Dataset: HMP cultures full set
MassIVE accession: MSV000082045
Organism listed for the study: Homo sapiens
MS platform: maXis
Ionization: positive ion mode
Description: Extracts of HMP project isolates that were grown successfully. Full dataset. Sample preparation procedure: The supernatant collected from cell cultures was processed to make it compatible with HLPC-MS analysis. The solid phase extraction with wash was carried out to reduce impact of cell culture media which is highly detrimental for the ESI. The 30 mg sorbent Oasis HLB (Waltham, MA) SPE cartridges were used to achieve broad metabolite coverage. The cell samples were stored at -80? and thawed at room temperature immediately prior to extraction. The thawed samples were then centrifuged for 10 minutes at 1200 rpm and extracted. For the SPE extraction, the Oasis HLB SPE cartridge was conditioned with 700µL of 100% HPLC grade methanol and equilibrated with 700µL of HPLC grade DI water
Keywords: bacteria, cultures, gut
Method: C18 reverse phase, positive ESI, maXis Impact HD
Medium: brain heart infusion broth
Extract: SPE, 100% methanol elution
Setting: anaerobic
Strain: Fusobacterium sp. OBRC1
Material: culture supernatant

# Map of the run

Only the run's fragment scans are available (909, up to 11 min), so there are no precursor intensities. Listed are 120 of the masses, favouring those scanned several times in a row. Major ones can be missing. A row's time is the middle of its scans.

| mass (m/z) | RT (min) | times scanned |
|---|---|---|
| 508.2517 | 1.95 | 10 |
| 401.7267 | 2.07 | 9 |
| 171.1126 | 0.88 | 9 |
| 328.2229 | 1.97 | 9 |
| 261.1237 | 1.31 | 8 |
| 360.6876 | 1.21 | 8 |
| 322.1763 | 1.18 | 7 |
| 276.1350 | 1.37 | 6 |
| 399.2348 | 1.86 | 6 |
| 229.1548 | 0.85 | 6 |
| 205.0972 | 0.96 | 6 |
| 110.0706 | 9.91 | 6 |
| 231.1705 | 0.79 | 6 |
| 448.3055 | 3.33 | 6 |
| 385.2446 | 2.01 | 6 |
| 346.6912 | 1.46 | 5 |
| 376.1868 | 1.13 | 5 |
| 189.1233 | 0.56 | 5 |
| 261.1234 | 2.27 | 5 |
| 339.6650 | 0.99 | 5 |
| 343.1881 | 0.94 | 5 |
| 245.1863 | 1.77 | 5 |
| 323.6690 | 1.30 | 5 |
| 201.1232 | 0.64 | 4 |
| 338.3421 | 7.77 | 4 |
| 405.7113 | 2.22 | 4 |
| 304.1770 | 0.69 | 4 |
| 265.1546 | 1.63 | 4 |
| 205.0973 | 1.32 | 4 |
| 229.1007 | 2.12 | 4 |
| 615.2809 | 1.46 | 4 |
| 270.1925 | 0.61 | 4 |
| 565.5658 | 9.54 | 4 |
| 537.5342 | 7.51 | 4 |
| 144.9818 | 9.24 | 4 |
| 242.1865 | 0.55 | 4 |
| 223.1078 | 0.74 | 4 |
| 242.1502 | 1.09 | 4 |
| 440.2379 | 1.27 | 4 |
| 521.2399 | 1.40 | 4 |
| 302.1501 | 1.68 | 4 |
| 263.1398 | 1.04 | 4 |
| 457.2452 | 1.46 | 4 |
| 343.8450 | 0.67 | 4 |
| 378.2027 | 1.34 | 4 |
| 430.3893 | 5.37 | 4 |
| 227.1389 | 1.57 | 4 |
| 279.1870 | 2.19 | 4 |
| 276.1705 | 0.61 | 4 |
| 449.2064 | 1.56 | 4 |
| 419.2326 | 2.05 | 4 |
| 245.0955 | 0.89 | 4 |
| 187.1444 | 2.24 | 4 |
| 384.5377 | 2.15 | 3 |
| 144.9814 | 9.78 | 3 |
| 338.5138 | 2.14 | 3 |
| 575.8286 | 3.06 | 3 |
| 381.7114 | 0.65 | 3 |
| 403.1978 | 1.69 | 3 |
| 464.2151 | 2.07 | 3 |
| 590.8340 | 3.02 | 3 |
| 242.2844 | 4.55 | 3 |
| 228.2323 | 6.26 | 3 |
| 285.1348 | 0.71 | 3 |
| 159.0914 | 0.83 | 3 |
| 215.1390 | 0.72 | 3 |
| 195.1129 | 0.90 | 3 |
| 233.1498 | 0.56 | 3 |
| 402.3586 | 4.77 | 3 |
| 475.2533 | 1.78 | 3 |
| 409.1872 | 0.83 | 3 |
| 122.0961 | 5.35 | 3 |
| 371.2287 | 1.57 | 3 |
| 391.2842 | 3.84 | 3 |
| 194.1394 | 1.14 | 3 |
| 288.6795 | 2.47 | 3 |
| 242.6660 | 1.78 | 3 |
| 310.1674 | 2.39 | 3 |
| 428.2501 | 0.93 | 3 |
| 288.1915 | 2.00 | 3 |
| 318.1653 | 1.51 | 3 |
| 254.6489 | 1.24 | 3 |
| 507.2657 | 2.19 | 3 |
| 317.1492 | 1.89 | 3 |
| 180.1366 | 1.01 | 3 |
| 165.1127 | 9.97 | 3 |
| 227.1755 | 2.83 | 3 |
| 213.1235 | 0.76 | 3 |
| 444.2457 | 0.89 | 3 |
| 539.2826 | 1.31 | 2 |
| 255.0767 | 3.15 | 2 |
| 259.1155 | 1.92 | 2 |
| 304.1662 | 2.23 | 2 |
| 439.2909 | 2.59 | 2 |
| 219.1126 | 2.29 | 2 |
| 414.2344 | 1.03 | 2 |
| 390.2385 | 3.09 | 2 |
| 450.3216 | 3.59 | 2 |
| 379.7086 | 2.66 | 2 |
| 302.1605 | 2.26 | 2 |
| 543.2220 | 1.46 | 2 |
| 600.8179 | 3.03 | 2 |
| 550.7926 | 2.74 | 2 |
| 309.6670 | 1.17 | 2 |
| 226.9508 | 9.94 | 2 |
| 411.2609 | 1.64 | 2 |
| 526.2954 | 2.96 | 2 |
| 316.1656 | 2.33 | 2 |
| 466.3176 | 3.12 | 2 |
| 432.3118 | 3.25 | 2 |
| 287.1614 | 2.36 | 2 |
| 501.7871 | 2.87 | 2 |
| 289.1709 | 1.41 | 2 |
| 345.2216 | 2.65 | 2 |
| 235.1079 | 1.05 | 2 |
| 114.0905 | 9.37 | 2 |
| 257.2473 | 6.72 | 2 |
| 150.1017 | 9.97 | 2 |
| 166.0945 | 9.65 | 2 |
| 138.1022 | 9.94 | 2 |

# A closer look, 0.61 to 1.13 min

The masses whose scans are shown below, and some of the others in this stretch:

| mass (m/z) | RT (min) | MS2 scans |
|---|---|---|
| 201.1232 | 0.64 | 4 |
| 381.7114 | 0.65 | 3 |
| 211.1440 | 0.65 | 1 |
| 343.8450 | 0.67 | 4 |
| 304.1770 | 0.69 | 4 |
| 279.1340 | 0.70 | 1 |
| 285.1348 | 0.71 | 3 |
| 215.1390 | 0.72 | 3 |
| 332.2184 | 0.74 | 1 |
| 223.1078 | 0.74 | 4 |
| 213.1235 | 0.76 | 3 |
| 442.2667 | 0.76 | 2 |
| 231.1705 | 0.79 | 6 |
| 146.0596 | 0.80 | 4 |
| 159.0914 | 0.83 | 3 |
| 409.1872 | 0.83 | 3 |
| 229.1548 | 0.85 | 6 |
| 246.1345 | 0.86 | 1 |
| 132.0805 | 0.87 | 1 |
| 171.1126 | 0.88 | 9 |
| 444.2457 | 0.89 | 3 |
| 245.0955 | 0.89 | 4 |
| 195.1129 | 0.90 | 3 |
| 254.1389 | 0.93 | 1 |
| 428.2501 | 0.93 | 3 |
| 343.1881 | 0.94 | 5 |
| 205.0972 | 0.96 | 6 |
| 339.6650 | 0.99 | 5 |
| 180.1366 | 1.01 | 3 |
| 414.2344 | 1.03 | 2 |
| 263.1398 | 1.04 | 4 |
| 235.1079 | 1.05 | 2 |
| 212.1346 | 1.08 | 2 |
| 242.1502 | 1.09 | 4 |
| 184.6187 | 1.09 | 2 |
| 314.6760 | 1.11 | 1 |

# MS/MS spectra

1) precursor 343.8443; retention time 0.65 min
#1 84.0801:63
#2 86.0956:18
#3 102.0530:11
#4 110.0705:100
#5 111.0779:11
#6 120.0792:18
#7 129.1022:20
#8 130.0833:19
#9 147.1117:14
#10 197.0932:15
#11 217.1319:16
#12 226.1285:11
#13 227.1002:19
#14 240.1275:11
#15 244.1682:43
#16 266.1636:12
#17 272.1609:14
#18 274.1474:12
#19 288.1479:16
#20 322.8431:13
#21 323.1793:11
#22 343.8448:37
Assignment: Small ions: 129.1022 C6H13N2O+, 86.0956 C5H12N+, 84.0801 C5H10N+. Often a marker: 86.0956 (leucine or isoleucine immonium), 84.0801 (lysine or pipecolate immonium); isomers are possible.

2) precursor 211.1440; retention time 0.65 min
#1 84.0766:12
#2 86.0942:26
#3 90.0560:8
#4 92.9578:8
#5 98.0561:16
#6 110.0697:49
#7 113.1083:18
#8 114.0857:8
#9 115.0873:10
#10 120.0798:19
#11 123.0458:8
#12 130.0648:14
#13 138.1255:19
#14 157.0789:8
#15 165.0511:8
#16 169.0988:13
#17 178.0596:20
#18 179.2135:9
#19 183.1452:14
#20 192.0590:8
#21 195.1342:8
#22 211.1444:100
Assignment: Tentative composition C11H19N2O2+.

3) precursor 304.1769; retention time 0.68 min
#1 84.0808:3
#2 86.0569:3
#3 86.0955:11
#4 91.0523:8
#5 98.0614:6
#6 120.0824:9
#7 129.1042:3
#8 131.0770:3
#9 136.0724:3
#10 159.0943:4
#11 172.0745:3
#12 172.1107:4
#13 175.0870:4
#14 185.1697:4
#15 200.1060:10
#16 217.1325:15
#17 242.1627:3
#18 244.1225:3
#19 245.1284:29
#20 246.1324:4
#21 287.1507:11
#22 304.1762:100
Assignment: Likely N=C(N)NCCCC1NC(=O)C(Cc2ccccc2)NC1=O or a close isomer (C15H21N5O2, [M+H]+).
Peak assignments:
  84.0808 C5H10N+
  86.0955 C5H12N+
  172.0745 C11H10NO+ (loss of C4H12N4O)
  172.1107 C12H14N+ (loss of C3H8N4O2)
  175.0870 C10H11N2O+ (loss of C5H11N3O)
  200.1060 C13H14NO+ (loss of C2H8N4O)
  217.1325 C13H17N2O+ (loss of C2H5N3O)
  245.1284 C14H17N2O2+ (loss of CH5N3)
  287.1507 C15H19N4O2+ (loss of NH3)
  304.1762 C15H22N5O2+ (precursor)

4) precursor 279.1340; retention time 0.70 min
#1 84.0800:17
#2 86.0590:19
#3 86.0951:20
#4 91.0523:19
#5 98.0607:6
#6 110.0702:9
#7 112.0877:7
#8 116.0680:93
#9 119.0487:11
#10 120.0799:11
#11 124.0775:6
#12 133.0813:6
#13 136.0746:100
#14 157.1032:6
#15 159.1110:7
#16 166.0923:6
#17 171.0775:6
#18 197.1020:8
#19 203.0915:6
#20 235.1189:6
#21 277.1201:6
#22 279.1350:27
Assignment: Tentatively tyrosyl-proline, NC(Cc1ccc(O)cc1)C(=O)N1CCCC1C(=O)O or a related isomer (C14H18N2O4, [M+H]+). Class: Carboxylic acids and derivatives.
Peak assignments:
  84.0800 C5H10N+ (loss of C9H9NO4)
  86.0590 C4H8NO+ (loss of C10H11NO3)
  86.0951 C5H12N+ (loss of C9H7NO4)
  98.0607 C5H8NO+ (loss of C9H11NO3)
  119.0487 C8H7O+ (loss of C6H12N2O3)
  136.0746 C8H10NO+ (loss of C6H9NO3)
  159.1110 C7H15N2O2+ (loss of C7H4O2)
  279.1350 C14H19N2O4+ (precursor)
Chance of each structure for C14H18N2O4 [M+H]+:
  tyrosyl-proline, NC(Cc1ccc(O)cc1)C(=O)N1CCCC1C(=O)O (0.36)
  none of these (0.64)

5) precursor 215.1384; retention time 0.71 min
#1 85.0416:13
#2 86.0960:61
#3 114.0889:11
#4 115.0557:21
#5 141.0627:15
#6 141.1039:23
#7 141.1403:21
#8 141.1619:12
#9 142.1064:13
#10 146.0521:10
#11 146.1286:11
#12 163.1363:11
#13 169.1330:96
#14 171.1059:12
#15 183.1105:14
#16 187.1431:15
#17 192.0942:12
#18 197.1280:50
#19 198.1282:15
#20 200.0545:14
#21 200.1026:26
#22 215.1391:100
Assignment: Likely formula C10H18N2O3 ([M+H]+, ion C10H19N2O3+).

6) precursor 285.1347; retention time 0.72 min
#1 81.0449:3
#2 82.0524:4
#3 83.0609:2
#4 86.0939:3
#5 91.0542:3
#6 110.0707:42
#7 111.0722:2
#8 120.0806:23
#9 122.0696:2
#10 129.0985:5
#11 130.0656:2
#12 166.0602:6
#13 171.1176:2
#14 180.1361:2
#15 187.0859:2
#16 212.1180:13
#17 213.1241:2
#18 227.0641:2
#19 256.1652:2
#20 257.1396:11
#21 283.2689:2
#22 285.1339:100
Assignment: Tentatively CYCLO(-HIS-PHE), O=C1NC(Cc2cnc[nH]2)C(=O)NC1Cc1ccccc1 or a related isomer (C15H16N4O2, [M+H]+).
Peak assignments:
  81.0449 C4H5N2+
  83.0609 C4H7N2+
  91.0542 C7H7+ (loss of C8H10N4O2)
  110.0707 C5H8N3+ (loss of C10H9NO2)
  130.0656 C9H8N+ (loss of C6H9N3O2)
  166.0602 C7H8N3O2+ (loss of C8H9N)
  187.0859 C11H11N2O+ (loss of C4H6N2O)
  212.1180 C13H14N3+ (loss of C2H3NO2)
  257.1396 C14H17N4O+ (loss of CO)
  285.1339 C15H17N4O2+ (precursor)

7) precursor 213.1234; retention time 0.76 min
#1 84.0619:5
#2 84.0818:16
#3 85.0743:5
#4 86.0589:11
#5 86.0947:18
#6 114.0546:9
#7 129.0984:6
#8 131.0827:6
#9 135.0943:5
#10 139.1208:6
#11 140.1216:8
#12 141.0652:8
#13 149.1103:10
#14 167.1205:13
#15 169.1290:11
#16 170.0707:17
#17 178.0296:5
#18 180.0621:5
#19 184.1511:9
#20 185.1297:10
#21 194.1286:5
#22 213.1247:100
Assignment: Small ions: 114.0546 C5H8NO2+, 86.0589 C4H8NO+.

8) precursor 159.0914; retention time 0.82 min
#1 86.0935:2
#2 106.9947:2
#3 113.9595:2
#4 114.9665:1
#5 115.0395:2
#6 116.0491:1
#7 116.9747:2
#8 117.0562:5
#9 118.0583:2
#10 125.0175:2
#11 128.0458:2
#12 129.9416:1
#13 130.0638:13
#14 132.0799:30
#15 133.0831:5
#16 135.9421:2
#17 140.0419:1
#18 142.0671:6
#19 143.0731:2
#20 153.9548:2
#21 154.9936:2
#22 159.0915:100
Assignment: Ion formula C10H11N2+; adduct and structure open. A better scan would help confirm this.
Peak assignments:
  116.0491 C8H6N+ (loss of C2H5N)
  117.0562 C8H7N+•
  130.0638 C9H8N+ (loss of CH3N)
  132.0799 C9H10N+ (loss of HCN)
  159.0915 C10H11N2+ (precursor)
Chance of each structure:
  1,2,3,4-tetrahydropyrrolo[2,3-b]indole, c1ccc2c3c([nH]c2c1)NCC3 as [M+H]+ (0.17)
  2-amino-1-(1H-indol-3-yl)ethanol, NCC(O)c1c[nH]c2ccccc12 as [M+H-H2O]+ (0.03)
  none of these (0.80)

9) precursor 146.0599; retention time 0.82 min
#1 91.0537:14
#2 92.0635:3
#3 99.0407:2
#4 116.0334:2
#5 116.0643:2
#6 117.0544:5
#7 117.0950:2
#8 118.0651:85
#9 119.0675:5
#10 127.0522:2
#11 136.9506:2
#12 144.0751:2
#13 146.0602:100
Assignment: Ion formula C9H8NO+; adduct and structure open. A better scan would help confirm this.
Peak assignments:
  91.0537 C7H7+ (loss of C2HNO)
  118.0651 C8H8N+ (loss of CO)
  146.0602 C9H8NO+ (precursor)

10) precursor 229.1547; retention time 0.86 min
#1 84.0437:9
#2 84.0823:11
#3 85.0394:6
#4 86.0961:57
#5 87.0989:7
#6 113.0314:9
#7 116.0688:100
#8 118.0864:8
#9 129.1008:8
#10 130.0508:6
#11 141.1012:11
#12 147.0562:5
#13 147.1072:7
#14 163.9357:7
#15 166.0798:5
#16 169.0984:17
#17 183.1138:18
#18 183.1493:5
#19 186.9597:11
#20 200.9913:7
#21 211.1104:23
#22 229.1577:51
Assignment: Candidate ion formulas, none certain: C11H21N2O3+, score 0.63. If right, neutral C11H20N2O3, [M+H]+. Assuming C11H21N2O3+: assigned product ions: 183.1493 C10H19N2O+, 141.1012 C7H13N2O+, 129.1008 C6H13N2O+, 118.0864 C5H12NO2+, 116.0688 C5H10NO2+, 86.0961 C5H12N+, 85.0394 C3H5N2O+, 84.0437 C4H6NO+. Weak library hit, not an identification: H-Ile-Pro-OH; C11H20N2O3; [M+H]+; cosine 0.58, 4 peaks.

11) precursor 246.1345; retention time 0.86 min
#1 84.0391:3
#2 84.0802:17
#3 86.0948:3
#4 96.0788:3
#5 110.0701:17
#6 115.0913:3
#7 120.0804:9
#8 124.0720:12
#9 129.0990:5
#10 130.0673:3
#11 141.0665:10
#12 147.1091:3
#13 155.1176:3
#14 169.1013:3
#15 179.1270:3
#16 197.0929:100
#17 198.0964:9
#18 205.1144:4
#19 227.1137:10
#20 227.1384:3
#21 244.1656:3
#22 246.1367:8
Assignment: Losses from the precursor: C6H10O5 to 84.0802. Small ions: 84.0802 C5H10N+. Often a marker: 84.0802 (lysine or pipecolate immonium); isomers are possible.

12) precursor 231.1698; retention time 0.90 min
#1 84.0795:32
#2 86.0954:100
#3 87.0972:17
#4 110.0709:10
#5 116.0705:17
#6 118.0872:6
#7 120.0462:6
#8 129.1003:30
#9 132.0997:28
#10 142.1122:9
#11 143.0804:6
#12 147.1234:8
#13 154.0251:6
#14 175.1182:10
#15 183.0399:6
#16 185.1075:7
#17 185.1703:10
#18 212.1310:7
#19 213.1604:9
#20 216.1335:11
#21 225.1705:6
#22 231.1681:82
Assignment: Likely formula C11H22N2O3 ([M+H]+, ion C11H23N2O3+).
Peak assignments:
  84.0795 C5H10N+ (loss of C6H13NO3)
  86.0954 C5H12N+ (loss of C6H11NO3)
  116.0705 C5H10NO2+ (loss of C6H13NO)
  143.0804 C6H11N2O2+ (loss of C5H12O)
  213.1604 C11H21N2O2+ (loss of H2O)
  231.1681 C11H23N2O3+ (precursor)

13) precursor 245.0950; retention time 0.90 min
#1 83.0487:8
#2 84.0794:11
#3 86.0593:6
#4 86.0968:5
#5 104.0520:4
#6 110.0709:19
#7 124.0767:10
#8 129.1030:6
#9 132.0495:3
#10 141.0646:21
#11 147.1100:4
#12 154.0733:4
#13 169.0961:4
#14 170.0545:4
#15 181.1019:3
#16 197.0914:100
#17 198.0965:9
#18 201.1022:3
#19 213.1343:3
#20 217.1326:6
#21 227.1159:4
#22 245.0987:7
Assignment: Tentatively CSCCC1NC(=O)C2CC(O)CN2C1=O or a related isomer (C10H16N2O3S, [M+H]+). Class: Carboxylic acids and derivatives.
Peak assignments:
  83.0487 C5H7O+ (loss of C5H10N2O2S)
  84.0794 C5H10N+ (loss of C5H7NO3S)
  86.0593 C4H8NO+ (loss of C6H9NO2S)
  86.0968 C5H12N+ (loss of C5H5NO3S)
  104.0520 C4H10NS+ (loss of C6H7NO3)
  141.0646 C6H9N2O2+ (loss of C4H8OS)
  169.0961 C8H13N2O2+ (loss of C2H4OS)
  197.0914 C9H13N2O3+ (loss of CH4S)

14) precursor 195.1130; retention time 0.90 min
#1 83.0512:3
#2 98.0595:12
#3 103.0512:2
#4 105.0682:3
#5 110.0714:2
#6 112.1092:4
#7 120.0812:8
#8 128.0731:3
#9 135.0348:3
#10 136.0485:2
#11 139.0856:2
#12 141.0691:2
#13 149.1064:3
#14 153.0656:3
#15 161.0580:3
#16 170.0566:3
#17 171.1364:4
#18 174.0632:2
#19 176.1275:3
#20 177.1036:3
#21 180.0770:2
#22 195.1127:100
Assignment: Tentative composition C10H15N2O2+.

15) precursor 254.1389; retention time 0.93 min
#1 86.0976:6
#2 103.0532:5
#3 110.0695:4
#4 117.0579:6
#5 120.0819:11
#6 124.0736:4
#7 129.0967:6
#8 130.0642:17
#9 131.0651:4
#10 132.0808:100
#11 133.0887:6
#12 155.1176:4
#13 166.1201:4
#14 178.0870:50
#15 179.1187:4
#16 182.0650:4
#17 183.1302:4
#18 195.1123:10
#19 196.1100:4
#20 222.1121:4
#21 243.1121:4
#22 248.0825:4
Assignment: Likely formula C13H19NO4 ([M+H]+, ion C13H20NO4+).
Peak assignments:
  103.0532 C8H7+ (loss of C5H13NO4)
  130.0642 C9H8N+
  132.0808 C9H10N+ (loss of C4H10O4)
Chance of each structure for C13H19NO4 [M+H]+:
  methyl 3-[bis(2-hydroxyethyl)amino]-4-methylbenzoate, COC(=O)c1ccc(C)c(N(CCO)CCO)c1 (0.14)
  none of these (0.86)

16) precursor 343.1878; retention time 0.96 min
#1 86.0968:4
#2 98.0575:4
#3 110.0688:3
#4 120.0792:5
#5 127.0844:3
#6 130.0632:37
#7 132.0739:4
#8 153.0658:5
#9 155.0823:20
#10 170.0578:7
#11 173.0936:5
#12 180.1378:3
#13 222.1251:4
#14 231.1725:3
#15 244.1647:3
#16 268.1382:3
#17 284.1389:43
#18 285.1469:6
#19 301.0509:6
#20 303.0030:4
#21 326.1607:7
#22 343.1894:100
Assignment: Losses from the precursor: NH3 to 326.1607. Small ions: 86.0968 C5H12N+.

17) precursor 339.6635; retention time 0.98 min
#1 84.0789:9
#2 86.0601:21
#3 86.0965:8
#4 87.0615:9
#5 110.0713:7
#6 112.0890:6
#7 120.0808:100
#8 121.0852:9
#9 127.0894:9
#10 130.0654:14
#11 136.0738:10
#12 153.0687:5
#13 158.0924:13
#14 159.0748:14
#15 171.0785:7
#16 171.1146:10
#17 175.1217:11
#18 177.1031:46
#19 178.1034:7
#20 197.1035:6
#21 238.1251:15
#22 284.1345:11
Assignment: Small ions: 130.0654 C9H8N+, 86.0965 C5H12N+, 86.0601 C4H8NO+.

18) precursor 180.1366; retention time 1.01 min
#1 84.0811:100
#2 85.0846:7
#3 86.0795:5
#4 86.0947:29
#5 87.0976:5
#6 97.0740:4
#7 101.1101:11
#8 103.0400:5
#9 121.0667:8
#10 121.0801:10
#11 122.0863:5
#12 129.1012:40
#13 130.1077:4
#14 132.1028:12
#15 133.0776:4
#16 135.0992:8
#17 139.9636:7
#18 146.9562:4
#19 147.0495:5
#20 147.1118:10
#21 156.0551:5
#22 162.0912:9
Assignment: Small ions: 84.0811 C5H10N+. Often a marker: 84.0811 (lysine or pipecolate immonium); isomers are possible.

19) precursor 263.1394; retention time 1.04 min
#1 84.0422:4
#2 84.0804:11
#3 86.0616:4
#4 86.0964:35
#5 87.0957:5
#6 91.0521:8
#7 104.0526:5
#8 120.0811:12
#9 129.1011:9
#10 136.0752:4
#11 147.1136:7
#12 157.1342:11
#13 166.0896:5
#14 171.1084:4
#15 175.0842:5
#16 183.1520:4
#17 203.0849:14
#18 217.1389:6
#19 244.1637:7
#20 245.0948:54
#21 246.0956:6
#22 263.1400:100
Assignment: Tentative composition C14H19N2O3+. A better scan would help confirm this.

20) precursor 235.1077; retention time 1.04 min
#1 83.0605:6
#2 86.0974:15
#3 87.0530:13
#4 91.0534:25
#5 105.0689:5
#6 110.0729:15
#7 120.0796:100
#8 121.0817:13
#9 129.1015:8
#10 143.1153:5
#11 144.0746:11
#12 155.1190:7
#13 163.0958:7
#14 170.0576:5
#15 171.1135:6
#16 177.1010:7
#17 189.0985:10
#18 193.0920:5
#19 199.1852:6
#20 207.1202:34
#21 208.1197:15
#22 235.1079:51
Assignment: Likely formula C12H14N2O3 ([M+H]+, ion C12H15N2O3+). Class: Carboxylic acids and derivatives.
Peak assignments:
  83.0605 C4H7N2+ (loss of C8H8O3)
  91.0534 C7H7+ (loss of C5H8N2O3)
  105.0689 C8H9+ (loss of C4H6N2O3)
  177.1010 C10H13N2O+ (loss of C2H2O2)
  235.1079 C12H15N2O3+ (precursor)
Chance of each structure for C12H14N2O3 [M+H]+:
  C=NCC(=O)NC(Cc1ccccc1)C(=O)O (0.14)
  CYCLO(-PHE-SER), O=C1NC(Cc2ccccc2)C(=O)NC1CO (0.07)
  none of these (0.79)

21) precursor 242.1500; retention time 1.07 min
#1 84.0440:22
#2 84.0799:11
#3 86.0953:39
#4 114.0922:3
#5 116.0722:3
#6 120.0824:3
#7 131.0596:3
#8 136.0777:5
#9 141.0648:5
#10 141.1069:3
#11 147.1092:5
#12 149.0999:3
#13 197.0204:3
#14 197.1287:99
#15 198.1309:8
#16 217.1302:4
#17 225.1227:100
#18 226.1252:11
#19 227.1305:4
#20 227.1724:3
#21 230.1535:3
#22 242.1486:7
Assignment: Tentatively CC(C)CC1NC(=O)C(CCC(N)=O)NC1=O or a related isomer (C11H19N3O3, [M+H]+).
Peak assignments:
  84.0440 C4H6NO+ (loss of C7H14N2O2)
  84.0799 C5H10N+ (loss of C6H10N2O3)
  86.0953 C5H12N+ (loss of C6H8N2O3)
  141.0648 C6H9N2O2+ (loss of C5H11NO)
  197.1287 C10H17N2O2+ (loss of CH3NO)
  225.1227 C11H17N2O3+ (loss of NH3)
  242.1486 C11H20N3O3+ (precursor)

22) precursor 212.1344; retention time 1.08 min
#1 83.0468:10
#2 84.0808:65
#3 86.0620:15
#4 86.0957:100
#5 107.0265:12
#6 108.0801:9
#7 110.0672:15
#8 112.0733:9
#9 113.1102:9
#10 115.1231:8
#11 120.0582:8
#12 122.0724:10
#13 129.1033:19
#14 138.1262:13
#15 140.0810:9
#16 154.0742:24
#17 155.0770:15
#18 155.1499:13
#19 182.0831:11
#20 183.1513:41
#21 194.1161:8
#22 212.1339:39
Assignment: Small ions: 86.0957 C5H12N+. Often a marker: 86.0957 (leucine or isoleucine immonium); isomers are possible.

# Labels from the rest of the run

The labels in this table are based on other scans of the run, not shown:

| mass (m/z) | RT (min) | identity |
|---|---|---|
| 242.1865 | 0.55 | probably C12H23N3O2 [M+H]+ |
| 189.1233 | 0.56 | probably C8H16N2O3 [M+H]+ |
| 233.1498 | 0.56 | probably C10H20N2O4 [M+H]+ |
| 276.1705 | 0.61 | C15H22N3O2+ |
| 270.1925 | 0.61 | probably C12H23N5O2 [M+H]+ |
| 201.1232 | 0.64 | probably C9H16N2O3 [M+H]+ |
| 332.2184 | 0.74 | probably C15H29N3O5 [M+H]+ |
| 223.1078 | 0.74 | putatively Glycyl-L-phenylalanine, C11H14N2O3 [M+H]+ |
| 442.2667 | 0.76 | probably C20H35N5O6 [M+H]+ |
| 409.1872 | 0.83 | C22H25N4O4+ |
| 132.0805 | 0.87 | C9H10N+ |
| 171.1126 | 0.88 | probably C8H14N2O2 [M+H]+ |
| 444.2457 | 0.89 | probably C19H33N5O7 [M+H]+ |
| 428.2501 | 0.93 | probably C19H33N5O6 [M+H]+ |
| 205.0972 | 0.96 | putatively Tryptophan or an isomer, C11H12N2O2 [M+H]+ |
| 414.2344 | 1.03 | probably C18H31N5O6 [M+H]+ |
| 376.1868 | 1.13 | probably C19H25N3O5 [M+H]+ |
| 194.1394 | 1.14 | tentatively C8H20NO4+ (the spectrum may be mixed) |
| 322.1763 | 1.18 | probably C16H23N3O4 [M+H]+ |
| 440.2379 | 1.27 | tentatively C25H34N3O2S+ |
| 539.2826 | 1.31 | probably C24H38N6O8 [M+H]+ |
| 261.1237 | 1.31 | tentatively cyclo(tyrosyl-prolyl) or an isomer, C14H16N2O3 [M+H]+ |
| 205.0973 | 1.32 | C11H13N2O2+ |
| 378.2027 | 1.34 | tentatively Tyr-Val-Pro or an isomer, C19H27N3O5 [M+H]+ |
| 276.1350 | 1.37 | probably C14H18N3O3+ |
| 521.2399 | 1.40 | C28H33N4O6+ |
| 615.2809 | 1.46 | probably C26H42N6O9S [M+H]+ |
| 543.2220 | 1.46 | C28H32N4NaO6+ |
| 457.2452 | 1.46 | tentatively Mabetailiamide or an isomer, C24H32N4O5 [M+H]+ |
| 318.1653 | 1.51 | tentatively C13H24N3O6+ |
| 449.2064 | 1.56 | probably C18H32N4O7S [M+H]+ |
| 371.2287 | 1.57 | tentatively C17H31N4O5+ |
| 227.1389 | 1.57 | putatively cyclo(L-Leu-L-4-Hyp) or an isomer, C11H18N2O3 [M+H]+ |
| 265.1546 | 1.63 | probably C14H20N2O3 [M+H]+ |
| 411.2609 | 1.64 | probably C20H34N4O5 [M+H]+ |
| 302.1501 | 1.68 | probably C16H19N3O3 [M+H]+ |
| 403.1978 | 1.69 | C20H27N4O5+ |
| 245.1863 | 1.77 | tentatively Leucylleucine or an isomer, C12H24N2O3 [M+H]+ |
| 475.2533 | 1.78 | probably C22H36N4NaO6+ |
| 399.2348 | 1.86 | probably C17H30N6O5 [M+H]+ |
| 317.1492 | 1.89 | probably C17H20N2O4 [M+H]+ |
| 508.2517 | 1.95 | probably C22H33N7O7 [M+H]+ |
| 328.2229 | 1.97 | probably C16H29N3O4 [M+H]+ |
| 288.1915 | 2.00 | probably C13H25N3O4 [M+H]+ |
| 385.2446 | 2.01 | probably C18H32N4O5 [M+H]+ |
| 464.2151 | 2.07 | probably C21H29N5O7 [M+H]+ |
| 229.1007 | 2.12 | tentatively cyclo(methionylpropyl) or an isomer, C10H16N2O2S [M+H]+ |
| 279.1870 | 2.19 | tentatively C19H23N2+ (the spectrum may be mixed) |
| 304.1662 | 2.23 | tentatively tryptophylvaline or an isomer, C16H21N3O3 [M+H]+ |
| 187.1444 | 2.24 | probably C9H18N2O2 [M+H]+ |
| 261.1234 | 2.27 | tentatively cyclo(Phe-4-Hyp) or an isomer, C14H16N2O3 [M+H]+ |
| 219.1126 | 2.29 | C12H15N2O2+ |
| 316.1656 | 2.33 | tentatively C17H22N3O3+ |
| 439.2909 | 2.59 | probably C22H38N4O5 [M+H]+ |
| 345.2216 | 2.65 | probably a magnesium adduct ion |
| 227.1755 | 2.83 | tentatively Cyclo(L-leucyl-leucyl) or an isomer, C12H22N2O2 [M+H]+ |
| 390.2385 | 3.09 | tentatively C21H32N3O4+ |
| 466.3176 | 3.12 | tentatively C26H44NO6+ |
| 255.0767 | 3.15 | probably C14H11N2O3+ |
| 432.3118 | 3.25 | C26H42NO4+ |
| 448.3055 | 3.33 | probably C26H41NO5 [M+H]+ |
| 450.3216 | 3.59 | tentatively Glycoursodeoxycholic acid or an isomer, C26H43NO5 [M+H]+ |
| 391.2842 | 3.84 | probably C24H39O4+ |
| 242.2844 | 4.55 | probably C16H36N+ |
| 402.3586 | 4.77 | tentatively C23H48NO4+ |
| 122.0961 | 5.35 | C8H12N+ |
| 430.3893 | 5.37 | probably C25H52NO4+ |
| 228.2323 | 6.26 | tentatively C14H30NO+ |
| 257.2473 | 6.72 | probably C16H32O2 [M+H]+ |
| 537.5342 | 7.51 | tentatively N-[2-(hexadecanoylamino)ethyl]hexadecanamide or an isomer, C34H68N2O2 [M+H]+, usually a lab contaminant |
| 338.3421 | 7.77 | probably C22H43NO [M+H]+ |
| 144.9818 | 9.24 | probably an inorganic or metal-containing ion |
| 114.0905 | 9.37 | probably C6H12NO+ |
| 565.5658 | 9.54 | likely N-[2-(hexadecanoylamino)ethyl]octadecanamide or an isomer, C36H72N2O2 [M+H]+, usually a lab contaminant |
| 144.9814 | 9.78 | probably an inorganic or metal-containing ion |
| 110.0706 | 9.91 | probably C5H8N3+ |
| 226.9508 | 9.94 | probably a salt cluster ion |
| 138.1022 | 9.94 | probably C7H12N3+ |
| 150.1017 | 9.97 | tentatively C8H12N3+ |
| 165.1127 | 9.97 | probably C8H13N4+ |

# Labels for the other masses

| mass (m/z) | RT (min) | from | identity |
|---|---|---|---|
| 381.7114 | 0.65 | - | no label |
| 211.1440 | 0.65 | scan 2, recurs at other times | tentatively C11H19N2O2+ (perhaps background, or a peak's tail) |
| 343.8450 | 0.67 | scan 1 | no label |
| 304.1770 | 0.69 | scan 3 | likely N=C(N)NCCCC1NC(=O)C(Cc2ccccc2)NC1=O or an isomer, C15H21N5O2 [M+H]+ |
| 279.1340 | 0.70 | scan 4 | tentatively tyrosyl-proline or an isomer, C14H18N2O4 [M+H]+ |
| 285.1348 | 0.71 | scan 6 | tentatively CYCLO(-HIS-PHE) or an isomer, C15H16N4O2 [M+H]+ |
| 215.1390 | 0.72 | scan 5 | probably C10H18N2O3 [M+H]+ |
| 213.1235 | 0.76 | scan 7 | no label |
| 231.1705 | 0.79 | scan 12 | probably C11H22N2O3 [M+H]+ |
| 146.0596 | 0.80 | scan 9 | probably C9H8NO+ |
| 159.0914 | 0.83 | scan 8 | probably C10H11N2+ |
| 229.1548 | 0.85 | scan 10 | no label |
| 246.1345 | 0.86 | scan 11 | no label |
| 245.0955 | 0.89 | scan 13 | tentatively CSCCC1NC(=O)C2CC(O)CN2C1=O or an isomer, C10H16N2O3S [M+H]+ |
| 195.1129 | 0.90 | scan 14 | tentatively C10H15N2O2+ |
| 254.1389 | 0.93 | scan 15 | probably C13H19NO4 [M+H]+ |
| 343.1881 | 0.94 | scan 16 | no label |
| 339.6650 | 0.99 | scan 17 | no label |
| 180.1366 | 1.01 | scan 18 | no label |
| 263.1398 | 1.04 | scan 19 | tentatively C14H19N2O3+ |
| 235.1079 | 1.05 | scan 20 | probably C12H14N2O3 [M+H]+ |
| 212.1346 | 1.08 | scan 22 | no label |
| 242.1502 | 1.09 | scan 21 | tentatively CC(C)CC1NC(=O)C(CCC(N)=O)NC1=O or an isomer, C11H19N3O3 [M+H]+ |
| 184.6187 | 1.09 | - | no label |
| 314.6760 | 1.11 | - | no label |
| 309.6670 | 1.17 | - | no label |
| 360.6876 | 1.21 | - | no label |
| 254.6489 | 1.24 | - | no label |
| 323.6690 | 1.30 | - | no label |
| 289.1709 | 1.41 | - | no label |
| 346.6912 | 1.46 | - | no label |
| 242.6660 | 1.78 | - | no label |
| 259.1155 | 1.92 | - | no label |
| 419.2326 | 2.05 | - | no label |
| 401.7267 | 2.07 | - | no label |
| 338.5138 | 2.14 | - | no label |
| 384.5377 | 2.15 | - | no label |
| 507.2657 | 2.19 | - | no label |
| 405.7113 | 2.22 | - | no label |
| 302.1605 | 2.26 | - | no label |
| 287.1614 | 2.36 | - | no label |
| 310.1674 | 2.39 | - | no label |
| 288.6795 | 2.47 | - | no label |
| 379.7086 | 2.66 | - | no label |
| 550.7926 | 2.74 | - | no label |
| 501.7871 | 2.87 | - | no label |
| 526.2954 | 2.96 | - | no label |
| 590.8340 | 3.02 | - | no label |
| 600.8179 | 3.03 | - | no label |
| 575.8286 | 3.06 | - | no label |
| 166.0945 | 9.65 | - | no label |